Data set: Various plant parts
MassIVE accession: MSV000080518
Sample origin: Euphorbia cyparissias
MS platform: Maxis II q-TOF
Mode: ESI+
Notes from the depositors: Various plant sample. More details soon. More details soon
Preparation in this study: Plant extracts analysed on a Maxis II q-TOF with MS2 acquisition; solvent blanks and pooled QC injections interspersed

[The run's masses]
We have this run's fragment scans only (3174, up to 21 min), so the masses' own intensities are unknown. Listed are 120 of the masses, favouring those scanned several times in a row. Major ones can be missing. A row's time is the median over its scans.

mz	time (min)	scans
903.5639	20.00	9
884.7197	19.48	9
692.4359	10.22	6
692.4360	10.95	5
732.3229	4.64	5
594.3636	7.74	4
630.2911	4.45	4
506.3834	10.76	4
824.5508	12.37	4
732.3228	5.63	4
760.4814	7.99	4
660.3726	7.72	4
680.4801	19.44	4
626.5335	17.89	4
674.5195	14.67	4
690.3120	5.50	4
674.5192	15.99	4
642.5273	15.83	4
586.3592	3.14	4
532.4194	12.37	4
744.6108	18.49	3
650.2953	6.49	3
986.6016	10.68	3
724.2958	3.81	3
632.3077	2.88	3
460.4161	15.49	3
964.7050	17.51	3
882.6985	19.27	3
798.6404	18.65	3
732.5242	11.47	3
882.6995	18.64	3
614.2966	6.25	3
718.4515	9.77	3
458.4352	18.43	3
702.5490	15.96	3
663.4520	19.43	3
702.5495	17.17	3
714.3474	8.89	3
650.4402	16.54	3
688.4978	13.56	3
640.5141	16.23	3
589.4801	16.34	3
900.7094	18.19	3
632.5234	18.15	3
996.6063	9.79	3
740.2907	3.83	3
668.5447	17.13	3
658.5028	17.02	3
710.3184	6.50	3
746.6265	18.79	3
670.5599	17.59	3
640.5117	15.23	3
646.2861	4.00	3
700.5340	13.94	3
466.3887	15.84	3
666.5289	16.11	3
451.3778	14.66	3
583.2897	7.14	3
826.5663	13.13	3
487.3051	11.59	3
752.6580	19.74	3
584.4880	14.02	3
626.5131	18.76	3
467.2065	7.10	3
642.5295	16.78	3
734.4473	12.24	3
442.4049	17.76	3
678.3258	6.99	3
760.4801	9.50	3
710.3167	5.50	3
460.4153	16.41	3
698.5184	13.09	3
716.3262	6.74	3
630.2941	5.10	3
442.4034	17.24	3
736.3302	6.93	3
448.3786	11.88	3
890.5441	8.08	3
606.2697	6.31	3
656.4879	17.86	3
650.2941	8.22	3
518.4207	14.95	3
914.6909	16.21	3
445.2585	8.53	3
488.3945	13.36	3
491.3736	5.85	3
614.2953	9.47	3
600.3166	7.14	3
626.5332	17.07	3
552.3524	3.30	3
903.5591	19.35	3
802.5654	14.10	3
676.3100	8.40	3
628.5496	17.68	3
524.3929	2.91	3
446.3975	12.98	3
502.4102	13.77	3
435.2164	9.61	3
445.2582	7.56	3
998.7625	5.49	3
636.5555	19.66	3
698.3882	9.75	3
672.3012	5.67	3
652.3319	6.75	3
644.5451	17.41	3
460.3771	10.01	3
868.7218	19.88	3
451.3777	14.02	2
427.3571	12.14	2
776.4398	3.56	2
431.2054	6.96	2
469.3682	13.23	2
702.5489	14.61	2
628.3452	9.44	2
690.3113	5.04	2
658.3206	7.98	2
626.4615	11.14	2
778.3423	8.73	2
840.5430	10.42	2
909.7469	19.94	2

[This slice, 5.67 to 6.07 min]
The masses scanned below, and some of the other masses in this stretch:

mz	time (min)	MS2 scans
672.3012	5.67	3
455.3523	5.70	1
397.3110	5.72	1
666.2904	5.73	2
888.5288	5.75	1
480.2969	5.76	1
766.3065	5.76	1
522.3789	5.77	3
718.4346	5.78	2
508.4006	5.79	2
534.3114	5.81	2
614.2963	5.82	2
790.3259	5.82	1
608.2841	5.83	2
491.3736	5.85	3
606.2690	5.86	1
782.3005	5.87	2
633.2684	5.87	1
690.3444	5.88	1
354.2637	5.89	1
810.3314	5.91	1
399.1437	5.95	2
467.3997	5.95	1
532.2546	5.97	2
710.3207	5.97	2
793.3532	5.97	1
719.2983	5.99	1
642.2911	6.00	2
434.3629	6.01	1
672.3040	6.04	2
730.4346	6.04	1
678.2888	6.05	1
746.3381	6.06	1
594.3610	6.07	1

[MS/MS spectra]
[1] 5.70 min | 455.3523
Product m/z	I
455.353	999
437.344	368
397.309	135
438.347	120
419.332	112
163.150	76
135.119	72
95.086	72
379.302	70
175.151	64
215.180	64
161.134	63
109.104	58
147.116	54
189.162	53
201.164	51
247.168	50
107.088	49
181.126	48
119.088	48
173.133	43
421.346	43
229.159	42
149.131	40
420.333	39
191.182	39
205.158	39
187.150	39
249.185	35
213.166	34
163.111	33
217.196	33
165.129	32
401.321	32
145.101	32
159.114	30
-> Likely formula C30H46O3 ([M+H]+, ion C30H47O3+). Estimated probability 0.76.
Peak formulas, by exact mass: 455.353 = C30H47O3+ precursor | 437.344 = C30H45O2+ loss of H2O | 419.332 = C30H43O+ loss of 2 H2O | 401.321 = C30H41+ loss of 3 H2O | 397.309 = C27H41O2+ loss of C3H6O | 379.302 = C27H39O+ loss of C3H8O2 | 249.185 = C16H25O2+ | 247.168 = C16H23O2+ | 229.159 = C16H21O+ | 217.196 = C16H25+ | 215.180 = C16H23+ | 205.158 = C14H21O+ | 201.164 = C15H21+ | 189.162 = C14H21+ | 187.150 = C14H19+ | 173.133 = C13H17+ | 165.129 = C11H17O+ | 163.150 = C12H19+ | 163.111 = C11H15O+ | 161.134 = C12H17+ | 149.131 = C11H17+ | 147.116 = C11H15+ | 145.101 = C11H13+ | 95.086 = C7H11+

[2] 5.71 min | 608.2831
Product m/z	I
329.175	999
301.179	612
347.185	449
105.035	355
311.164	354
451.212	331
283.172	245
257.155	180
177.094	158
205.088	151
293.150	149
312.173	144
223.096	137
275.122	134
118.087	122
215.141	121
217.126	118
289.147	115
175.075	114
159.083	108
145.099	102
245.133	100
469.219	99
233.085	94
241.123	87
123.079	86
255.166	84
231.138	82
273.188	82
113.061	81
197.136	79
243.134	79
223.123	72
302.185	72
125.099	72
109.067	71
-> By mass alone: 118.087 C5H12NO2+, 113.061 C6H9O2+.

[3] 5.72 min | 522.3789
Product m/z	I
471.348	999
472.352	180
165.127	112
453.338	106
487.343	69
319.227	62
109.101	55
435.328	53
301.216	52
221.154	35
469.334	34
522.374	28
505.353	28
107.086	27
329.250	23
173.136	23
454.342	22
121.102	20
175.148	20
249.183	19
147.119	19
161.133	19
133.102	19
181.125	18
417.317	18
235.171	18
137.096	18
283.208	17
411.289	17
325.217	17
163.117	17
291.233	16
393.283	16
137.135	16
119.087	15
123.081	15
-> Likely formula C30H48O6 ([M+NH4]+, ion C30H52NO6+).

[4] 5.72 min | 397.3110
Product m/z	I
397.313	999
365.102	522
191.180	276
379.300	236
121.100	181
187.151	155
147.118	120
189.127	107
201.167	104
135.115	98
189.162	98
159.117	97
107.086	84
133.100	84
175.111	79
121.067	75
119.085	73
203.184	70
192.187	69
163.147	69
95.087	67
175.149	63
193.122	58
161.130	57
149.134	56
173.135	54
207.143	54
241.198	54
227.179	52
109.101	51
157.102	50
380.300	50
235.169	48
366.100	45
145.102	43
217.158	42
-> The ion is C27H41O2+. Estimated probability 0.91. Class: Steroids and steroid derivatives.
Peak formulas, by exact mass: 397.313 = C27H41O2+ precursor | 379.300 = C27H39O+ loss of H2O | 235.169 = C15H23O2+ | 227.179 = C17H23+ | 217.158 = C15H21O+ | 193.122 = C12H17O2+ | 191.180 = C14H23+ | 189.162 = C14H21+ | 189.127 = C13H17O+ | 175.149 = C13H19+ | 175.111 = C12H15O+ | 163.147 = C12H19+ | 159.117 = C12H15+ | 157.102 = C12H13+ | 147.118 = C11H15+ | 145.102 = C11H13+ | 119.085 = C9H11+ | 109.101 = C8H13+ | 107.086 = C8H11+ | 95.087 = C7H11+

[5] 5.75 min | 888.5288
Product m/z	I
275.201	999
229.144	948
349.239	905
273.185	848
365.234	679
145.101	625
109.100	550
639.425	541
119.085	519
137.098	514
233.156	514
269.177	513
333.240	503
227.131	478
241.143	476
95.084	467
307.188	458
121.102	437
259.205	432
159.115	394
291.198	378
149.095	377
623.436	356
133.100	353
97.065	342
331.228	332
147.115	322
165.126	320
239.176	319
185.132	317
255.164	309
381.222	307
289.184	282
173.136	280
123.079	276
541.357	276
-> By mass alone: 137.098 C9H13O+.

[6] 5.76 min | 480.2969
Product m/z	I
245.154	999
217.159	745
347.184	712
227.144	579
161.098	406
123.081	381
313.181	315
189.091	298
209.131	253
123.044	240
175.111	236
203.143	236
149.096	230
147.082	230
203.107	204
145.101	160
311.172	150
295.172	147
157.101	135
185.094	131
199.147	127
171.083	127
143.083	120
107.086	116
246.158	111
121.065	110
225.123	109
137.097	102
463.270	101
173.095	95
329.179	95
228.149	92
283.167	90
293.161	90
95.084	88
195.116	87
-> Likely formula C26H38O7 ([M+NH4]+, ion C26H42NO7+). Estimated probability 0.91. Class: Prenol lipids. This scan alone may not settle the call.
Peak formulas, by exact mass: 463.270 = C26H39O7+ loss of NH3 | 347.184 = C20H27O5+ | 295.172 = C13H27O7+ | 293.161 = C13H25O7+ | 245.154 = C16H21O2+ | 227.144 = C16H19O+ | 217.159 = C15H21O+ | 209.131 = C16H17+ | 203.143 = C14H19O+ | 203.107 = C13H15O2+ | 199.147 = C15H19+ | 195.116 = C15H15+ | 189.091 = C12H13O2+ | 185.094 = C13H13O+ | 175.111 = C12H15O+ | 173.095 = C12H13O+ | 157.101 = C12H13+ | 149.096 = C10H13O+ | 147.082 = C10H11O+ | 145.101 = C11H13+ | 137.097 = C9H13O+ | 123.081 = C8H11O+ | 123.044 = C7H7O2+ | 121.065 = C8H9O+ | 107.086 = C8H11+ | 95.084 = C7H11+

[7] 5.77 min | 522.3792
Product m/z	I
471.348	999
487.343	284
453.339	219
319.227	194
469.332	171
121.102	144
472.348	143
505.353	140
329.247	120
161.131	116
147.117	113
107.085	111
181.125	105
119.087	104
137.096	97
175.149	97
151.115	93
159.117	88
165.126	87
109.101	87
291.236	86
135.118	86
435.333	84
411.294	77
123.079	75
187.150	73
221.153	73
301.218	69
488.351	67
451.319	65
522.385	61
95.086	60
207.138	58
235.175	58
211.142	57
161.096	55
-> Likely formula C30H48O6 ([M+NH4]+, ion C30H52NO6+). This scan alone may not settle the call. Estimated probability 0.92.
Peak formulas, by exact mass: 505.353 = C30H49O6+ loss of NH3 | 487.343 = C30H47O5+ loss of H2O + NH3 | 469.332 = C30H45O4+ loss of 2 H2O + NH3 | 451.319 = C30H43O3+ | 329.247 = C22H33O2+ | 319.227 = C20H31O3+ | 301.218 = C20H29O2+ | 221.153 = C14H21O2+ | 207.138 = C13H19O2+ | 175.149 = C13H19+ | 165.126 = C11H17O+ | 161.131 = C12H17+ | 161.096 = C11H13O+ | 159.117 = C12H15+ | 147.117 = C11H15+ | 137.096 = C9H13O+ | 135.118 = C10H15+ | 123.079 = C8H11O+ | 119.087 = C9H11+ | 109.101 = C8H13+ | 107.085 = C8H11+ | 95.086 = C7H11+

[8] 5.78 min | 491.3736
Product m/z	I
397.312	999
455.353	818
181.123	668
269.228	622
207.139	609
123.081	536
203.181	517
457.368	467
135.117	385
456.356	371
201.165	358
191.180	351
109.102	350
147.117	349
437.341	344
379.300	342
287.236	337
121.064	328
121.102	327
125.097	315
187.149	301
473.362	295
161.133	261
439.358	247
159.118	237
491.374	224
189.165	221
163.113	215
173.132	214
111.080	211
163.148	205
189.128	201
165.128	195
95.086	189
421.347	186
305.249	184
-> Likely formula C30H50O5 ([M+H]+, ion C30H51O5+). Estimated probability 0.77.
Peak formulas, by exact mass: 491.374 = C30H51O5+ precursor | 473.362 = C30H49O4+ loss of H2O | 455.353 = C30H47O3+ loss of 2 H2O | 437.341 = C30H45O2+ loss of 3 H2O | 397.312 = C27H41O2+ | 379.300 = C27H39O+ | 305.249 = C20H33O2+ | 287.236 = C20H31O+ | 269.228 = C20H29+ | 207.139 = C13H19O2+ | 203.181 = C15H23+ | 201.165 = C15H21+ | 191.180 = C14H23+ | 189.165 = C14H21+ | 189.128 = C13H17O+ | 187.149 = C14H19+ | 181.123 = C11H17O2+ | 173.132 = C13H17+ | 165.128 = C11H17O+ | 163.148 = C12H19+ | 163.113 = C11H15O+ | 161.133 = C12H17+ | 159.118 = C12H15+ | 147.117 = C11H15+ | 135.117 = C10H15+ | 125.097 = C8H13O+ | 123.081 = C8H11O+ | 121.064 = C8H9O+ | 111.080 = C7H11O+ | 109.102 = C8H13+ | 95.086 = C7H11+

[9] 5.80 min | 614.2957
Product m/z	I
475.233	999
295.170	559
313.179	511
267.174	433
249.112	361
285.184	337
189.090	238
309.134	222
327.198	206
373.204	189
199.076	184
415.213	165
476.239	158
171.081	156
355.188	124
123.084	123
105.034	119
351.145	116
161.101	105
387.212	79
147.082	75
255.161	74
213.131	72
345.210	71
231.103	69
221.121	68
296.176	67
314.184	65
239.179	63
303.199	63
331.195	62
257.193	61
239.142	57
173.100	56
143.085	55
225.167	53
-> The ion is C33H44NO10+. Estimated probability 0.99.
Peak formulas, by exact mass: 475.233 = C26H35O8+ | 415.213 = C24H31O6+ | 355.188 = C22H27O4+ | 351.145 = C18H23O7+ | 313.179 = C20H25O3+ | 309.134 = C16H21O6+ | 295.170 = C20H23O2+ | 285.184 = C19H25O2+ | 267.174 = C19H23O+ | 255.161 = C14H23O4+ | 249.112 = C14H17O4+ | 239.179 = C18H23+ | 239.142 = C17H19O+ | 231.103 = C14H15O3+ | 199.076 = C13H11O2+ | 189.090 = C12H13O2+ | 171.081 = C12H11O+ | 147.082 = C10H11O+ | 143.085 = C11H11+ | 105.034 = C7H5O+

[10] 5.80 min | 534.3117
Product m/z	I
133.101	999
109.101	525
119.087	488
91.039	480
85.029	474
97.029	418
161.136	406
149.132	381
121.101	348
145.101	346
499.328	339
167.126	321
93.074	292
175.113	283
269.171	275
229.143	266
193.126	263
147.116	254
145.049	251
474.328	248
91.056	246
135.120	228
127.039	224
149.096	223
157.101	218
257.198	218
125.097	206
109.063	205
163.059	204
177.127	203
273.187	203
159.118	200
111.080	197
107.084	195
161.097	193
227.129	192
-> By mass alone: 125.097 C8H13O+, 85.029 C4H5O2+.

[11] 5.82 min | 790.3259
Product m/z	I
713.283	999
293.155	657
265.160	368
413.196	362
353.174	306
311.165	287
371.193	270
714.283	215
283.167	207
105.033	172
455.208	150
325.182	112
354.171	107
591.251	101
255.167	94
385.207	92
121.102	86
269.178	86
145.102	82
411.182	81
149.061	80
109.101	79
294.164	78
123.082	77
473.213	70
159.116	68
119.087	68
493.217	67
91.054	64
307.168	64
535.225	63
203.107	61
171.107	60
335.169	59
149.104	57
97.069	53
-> The ion is C39H52NO16+. Estimated probability 1.00.
Peak formulas, by exact mass: 714.283 = C36H44NO14+ loss of C3H8O2 | 713.283 = C37H45O14+ loss of C2H7NO2 | 473.213 = C26H33O8+ | 413.196 = C24H29O6+ | 385.207 = C16H33O10+ | 371.193 = C15H31O10+ | 353.174 = C22H25O4+ | 335.169 = C15H27O8+ | 311.165 = C20H23O3+ | 307.168 = C21H23O2+ | 283.167 = C19H23O2+ | 265.160 = C19H21O+ | 203.107 = C13H15O2+ | 159.116 = C12H15+ | 149.061 = C9H9O2+ | 145.102 = C11H13+ | 119.087 = C9H11+ | 109.101 = C8H13+ | 105.033 = C7H5O+ | 91.054 = C7H7+

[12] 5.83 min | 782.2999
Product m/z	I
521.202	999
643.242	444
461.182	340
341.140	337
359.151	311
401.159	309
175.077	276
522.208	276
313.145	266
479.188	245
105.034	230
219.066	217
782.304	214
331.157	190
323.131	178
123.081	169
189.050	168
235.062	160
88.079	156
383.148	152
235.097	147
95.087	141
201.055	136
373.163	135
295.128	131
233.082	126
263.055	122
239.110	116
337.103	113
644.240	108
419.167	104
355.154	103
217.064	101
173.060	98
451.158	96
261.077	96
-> The ion is C40H48NO15+. Estimated probability 0.98. Class: Carboxylic acids and derivatives.
Peak formulas, by exact mass: 782.304 = C40H48NO15+ precursor | 644.240 = C32H38NO13+ | 643.242 = C33H39O13+ | 522.208 = C29H32NO8+ | 521.202 = C26H33O11+ | 401.159 = C22H25O7+ | 383.148 = C22H23O6+ | 373.163 = C21H25O6+ | 355.154 = C21H23O5+ | 263.055 = C13H11O6+ | 261.077 = C14H13O5+ | 239.110 = C9H19O7+ | 235.097 = C13H15O4+ | 233.082 = C13H13O4+ | 219.066 = C12H11O4+ | 217.064 = C16H9O+ | 201.055 = C12H9O3+ | 175.077 = C11H11O2+ | 173.060 = C11H9O2+ | 123.081 = C8H11O+ | 105.034 = C7H5O+ | 95.087 = C7H11+

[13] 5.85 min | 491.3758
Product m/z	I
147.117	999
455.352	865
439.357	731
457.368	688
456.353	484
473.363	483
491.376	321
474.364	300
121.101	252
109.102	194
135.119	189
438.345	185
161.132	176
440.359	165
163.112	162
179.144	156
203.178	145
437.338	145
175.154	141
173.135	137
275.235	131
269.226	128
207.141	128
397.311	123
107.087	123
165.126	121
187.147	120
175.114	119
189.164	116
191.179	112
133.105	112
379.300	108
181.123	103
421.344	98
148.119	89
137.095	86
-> Likely formula C30H50O5 ([M+H]+, ion C30H51O5+). Estimated probability 0.77.
Peak formulas, by exact mass: 491.376 = C30H51O5+ precursor | 473.363 = C30H49O4+ loss of H2O | 455.352 = C30H47O3+ loss of 2 H2O | 437.338 = C30H45O2+ loss of 3 H2O | 397.311 = C27H41O2+ | 379.300 = C27H39O+ | 275.235 = C19H31O+ | 269.226 = C20H29+ | 203.178 = C15H23+ | 191.179 = C14H23+ | 189.164 = C14H21+ | 187.147 = C14H19+ | 181.123 = C11H17O2+ | 179.144 = C12H19O+ | 165.126 = C11H17O+ | 163.112 = C11H15O+ | 161.132 = C12H17+ | 147.117 = C11H15+ | 137.095 = C9H13O+ | 109.102 = C8H13+ | 107.087 = C8H11+

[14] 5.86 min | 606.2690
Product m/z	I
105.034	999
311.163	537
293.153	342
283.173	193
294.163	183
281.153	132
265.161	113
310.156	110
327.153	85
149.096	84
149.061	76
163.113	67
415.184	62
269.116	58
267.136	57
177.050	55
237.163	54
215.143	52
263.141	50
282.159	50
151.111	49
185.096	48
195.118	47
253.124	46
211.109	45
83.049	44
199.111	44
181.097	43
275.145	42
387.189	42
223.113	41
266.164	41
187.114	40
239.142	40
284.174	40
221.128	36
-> Ion formula probably C34H40NO9+. This ion alone may not settle the call. Estimated probability 0.58.
Peak formulas, by exact mass: 311.163 = C20H23O3+ | 310.156 = C23H20N+ | 293.153 = C20H21O2+ | 283.173 = C12H27O7+ | 281.153 = C19H21O2+ | 269.116 = C17H17O3+ | 267.136 = C18H19O2+ | 263.141 = C19H19O+ | 253.124 = C17H17O2+ | 237.163 = C18H21+ | 223.113 = C16H15O+ | 215.143 = C15H19O+ | 211.109 = C15H15O+ | 199.111 = C14H15O+ | 195.118 = C15H15+ | 185.096 = C13H13O+ | 163.113 = C11H15O+ | 151.111 = C10H15O+ | 149.096 = C10H13O+ | 149.061 = C9H9O2+ | 105.034 = C7H5O+ | 83.049 = C5H7O+

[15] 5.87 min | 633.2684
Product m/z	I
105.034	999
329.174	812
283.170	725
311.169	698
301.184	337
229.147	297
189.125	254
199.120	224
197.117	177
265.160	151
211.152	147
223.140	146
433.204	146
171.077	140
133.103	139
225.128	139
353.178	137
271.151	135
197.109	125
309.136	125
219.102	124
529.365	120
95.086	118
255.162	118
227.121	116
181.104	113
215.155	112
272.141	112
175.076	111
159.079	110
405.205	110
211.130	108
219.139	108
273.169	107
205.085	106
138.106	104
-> Ion formula probably C36H41O10+. Estimated probability 0.57.
Peak formulas, by exact mass: 405.205 = C26H29O4+ | 329.174 = C20H25O4+ | 311.169 = C13H27O8+ | 283.170 = C19H23O2+ | 273.169 = C14H25O5+ | 265.160 = C19H21O+ | 225.128 = C16H17O+ | 219.139 = C14H19O2+ | 219.102 = C13H15O3+ | 205.085 = C12H13O3+ | 197.117 = C11H17O3+ | 189.125 = C13H17O+ | 175.076 = C11H11O2+ | 159.079 = C11H11O+ | 105.034 = C7H5O+ | 95.086 = C7H11+

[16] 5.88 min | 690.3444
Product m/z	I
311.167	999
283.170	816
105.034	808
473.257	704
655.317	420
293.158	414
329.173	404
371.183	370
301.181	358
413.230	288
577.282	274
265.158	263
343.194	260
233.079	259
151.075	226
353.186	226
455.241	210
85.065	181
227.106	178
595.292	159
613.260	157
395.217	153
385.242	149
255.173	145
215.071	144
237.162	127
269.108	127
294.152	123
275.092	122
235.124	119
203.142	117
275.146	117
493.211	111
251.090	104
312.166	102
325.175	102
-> Formula candidates: C43H48NO7+ 0.14.

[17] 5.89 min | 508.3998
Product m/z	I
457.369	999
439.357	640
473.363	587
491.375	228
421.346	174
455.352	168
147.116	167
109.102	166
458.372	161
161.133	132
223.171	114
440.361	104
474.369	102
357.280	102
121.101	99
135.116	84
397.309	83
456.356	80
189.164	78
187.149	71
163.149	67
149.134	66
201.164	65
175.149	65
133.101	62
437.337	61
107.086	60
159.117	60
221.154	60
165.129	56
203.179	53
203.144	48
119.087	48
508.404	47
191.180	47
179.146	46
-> Likely formula C30H50O5 ([M+NH4]+, ion C30H54NO5+).

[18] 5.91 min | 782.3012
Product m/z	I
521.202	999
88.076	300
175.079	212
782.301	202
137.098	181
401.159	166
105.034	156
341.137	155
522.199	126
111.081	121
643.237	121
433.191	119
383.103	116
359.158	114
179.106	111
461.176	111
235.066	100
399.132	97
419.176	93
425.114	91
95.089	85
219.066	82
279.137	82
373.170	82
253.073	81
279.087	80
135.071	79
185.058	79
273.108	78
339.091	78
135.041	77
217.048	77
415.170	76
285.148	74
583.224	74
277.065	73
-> Ion formula probably C40H48NO15+. This scan alone may not settle the call. Estimated probability 0.89.
Peak formulas, by exact mass: 782.301 = C40H48NO15+ precursor | 643.237 = C33H39O13+ | 522.199 = C25H32NO11+ | 521.202 = C26H33O11+ | 461.176 = C24H29O9+ | 433.191 = C16H33O13+ | 425.114 = C30H17O3+ | 401.159 = C22H25O7+ | 373.170 = C14H29O11+ | 341.137 = C20H21O5+ | 339.091 = C12H19O11+ | 285.148 = C18H21O3+ | 279.137 = C19H19O2+ | 279.087 = C14H15O6+ | 273.108 = C16H17O4+ | 219.066 = C12H11O4+ | 217.048 = C12H9O4+ | 185.058 = C12H9O2+ | 179.106 = C11H15O2+ | 137.098 = C9H13O+ | 111.081 = C7H11O+ | 105.034 = C7H5O+

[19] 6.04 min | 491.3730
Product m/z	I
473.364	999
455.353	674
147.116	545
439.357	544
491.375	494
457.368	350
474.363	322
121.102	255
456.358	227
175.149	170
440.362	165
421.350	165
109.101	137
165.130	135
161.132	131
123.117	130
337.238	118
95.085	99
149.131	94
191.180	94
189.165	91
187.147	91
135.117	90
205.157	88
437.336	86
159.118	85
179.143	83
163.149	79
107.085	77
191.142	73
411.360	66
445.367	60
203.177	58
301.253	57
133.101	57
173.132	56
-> Ion formula probably C30H51O5+. Estimated probability 0.76.
Peak formulas, by exact mass: 491.375 = C30H51O5+ precursor | 473.364 = C30H49O4+ loss of H2O | 455.353 = C30H47O3+ loss of 2 H2O | 445.367 = C29H49O3+ loss of CH2O2 | 437.336 = C30H45O2+ loss of 3 H2O | 411.360 = C29H47O+ loss of CH4O4 | 337.238 = C20H33O4+ | 301.253 = C21H33O+ | 205.157 = C14H21O+ | 203.177 = C15H23+ | 191.180 = C14H23+ | 191.142 = C13H19O+ | 189.165 = C14H21+ | 187.147 = C14H19+ | 179.143 = C12H19O+ | 175.149 = C13H19+ | 173.132 = C13H17+ | 163.149 = C12H19+ | 161.132 = C12H17+ | 159.118 = C12H15+ | 149.131 = C11H17+ | 147.116 = C11H15+ | 135.117 = C10H15+ | 123.117 = C9H15+ | 109.101 = C8H13+ | 107.085 = C8H11+ | 95.085 = C7H11+

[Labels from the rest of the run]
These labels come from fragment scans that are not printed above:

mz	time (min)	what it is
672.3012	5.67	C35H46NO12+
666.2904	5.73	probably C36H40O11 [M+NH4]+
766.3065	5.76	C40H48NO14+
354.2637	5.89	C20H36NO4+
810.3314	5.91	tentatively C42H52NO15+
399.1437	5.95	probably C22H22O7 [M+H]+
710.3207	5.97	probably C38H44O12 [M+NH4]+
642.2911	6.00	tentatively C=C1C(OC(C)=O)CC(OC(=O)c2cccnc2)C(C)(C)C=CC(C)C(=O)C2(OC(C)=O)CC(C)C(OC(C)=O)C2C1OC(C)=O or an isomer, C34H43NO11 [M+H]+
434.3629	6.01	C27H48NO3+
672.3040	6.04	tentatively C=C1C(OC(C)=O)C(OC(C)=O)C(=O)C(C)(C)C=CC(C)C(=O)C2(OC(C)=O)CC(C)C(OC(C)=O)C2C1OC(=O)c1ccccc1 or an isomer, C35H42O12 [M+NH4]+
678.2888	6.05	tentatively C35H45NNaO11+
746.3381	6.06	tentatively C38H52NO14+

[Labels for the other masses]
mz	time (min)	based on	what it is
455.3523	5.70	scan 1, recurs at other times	probably C30H46O3 [M+H]+ (perhaps background, or a peak's tail)
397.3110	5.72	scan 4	C27H41O2+
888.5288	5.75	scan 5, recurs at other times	not assigned (perhaps background, or a peak's tail)
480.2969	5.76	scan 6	probably C26H38O7 [M+NH4]+
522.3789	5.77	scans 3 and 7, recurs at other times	probably C30H48O6 [M+NH4]+ (perhaps background, or a peak's tail)
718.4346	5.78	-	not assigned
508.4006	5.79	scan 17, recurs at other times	probably C30H50O5 [M+NH4]+ (perhaps background, or a peak's tail)
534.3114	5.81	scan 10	not assigned
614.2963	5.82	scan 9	C33H44NO10+
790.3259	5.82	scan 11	C39H52NO16+
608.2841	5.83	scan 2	not assigned
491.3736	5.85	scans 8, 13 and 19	probably C30H50O5 [M+H]+
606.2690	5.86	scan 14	tentatively C34H40NO9+
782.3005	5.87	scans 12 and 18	C40H48NO15+
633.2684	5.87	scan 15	tentatively C36H41O10+
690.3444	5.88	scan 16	not assigned
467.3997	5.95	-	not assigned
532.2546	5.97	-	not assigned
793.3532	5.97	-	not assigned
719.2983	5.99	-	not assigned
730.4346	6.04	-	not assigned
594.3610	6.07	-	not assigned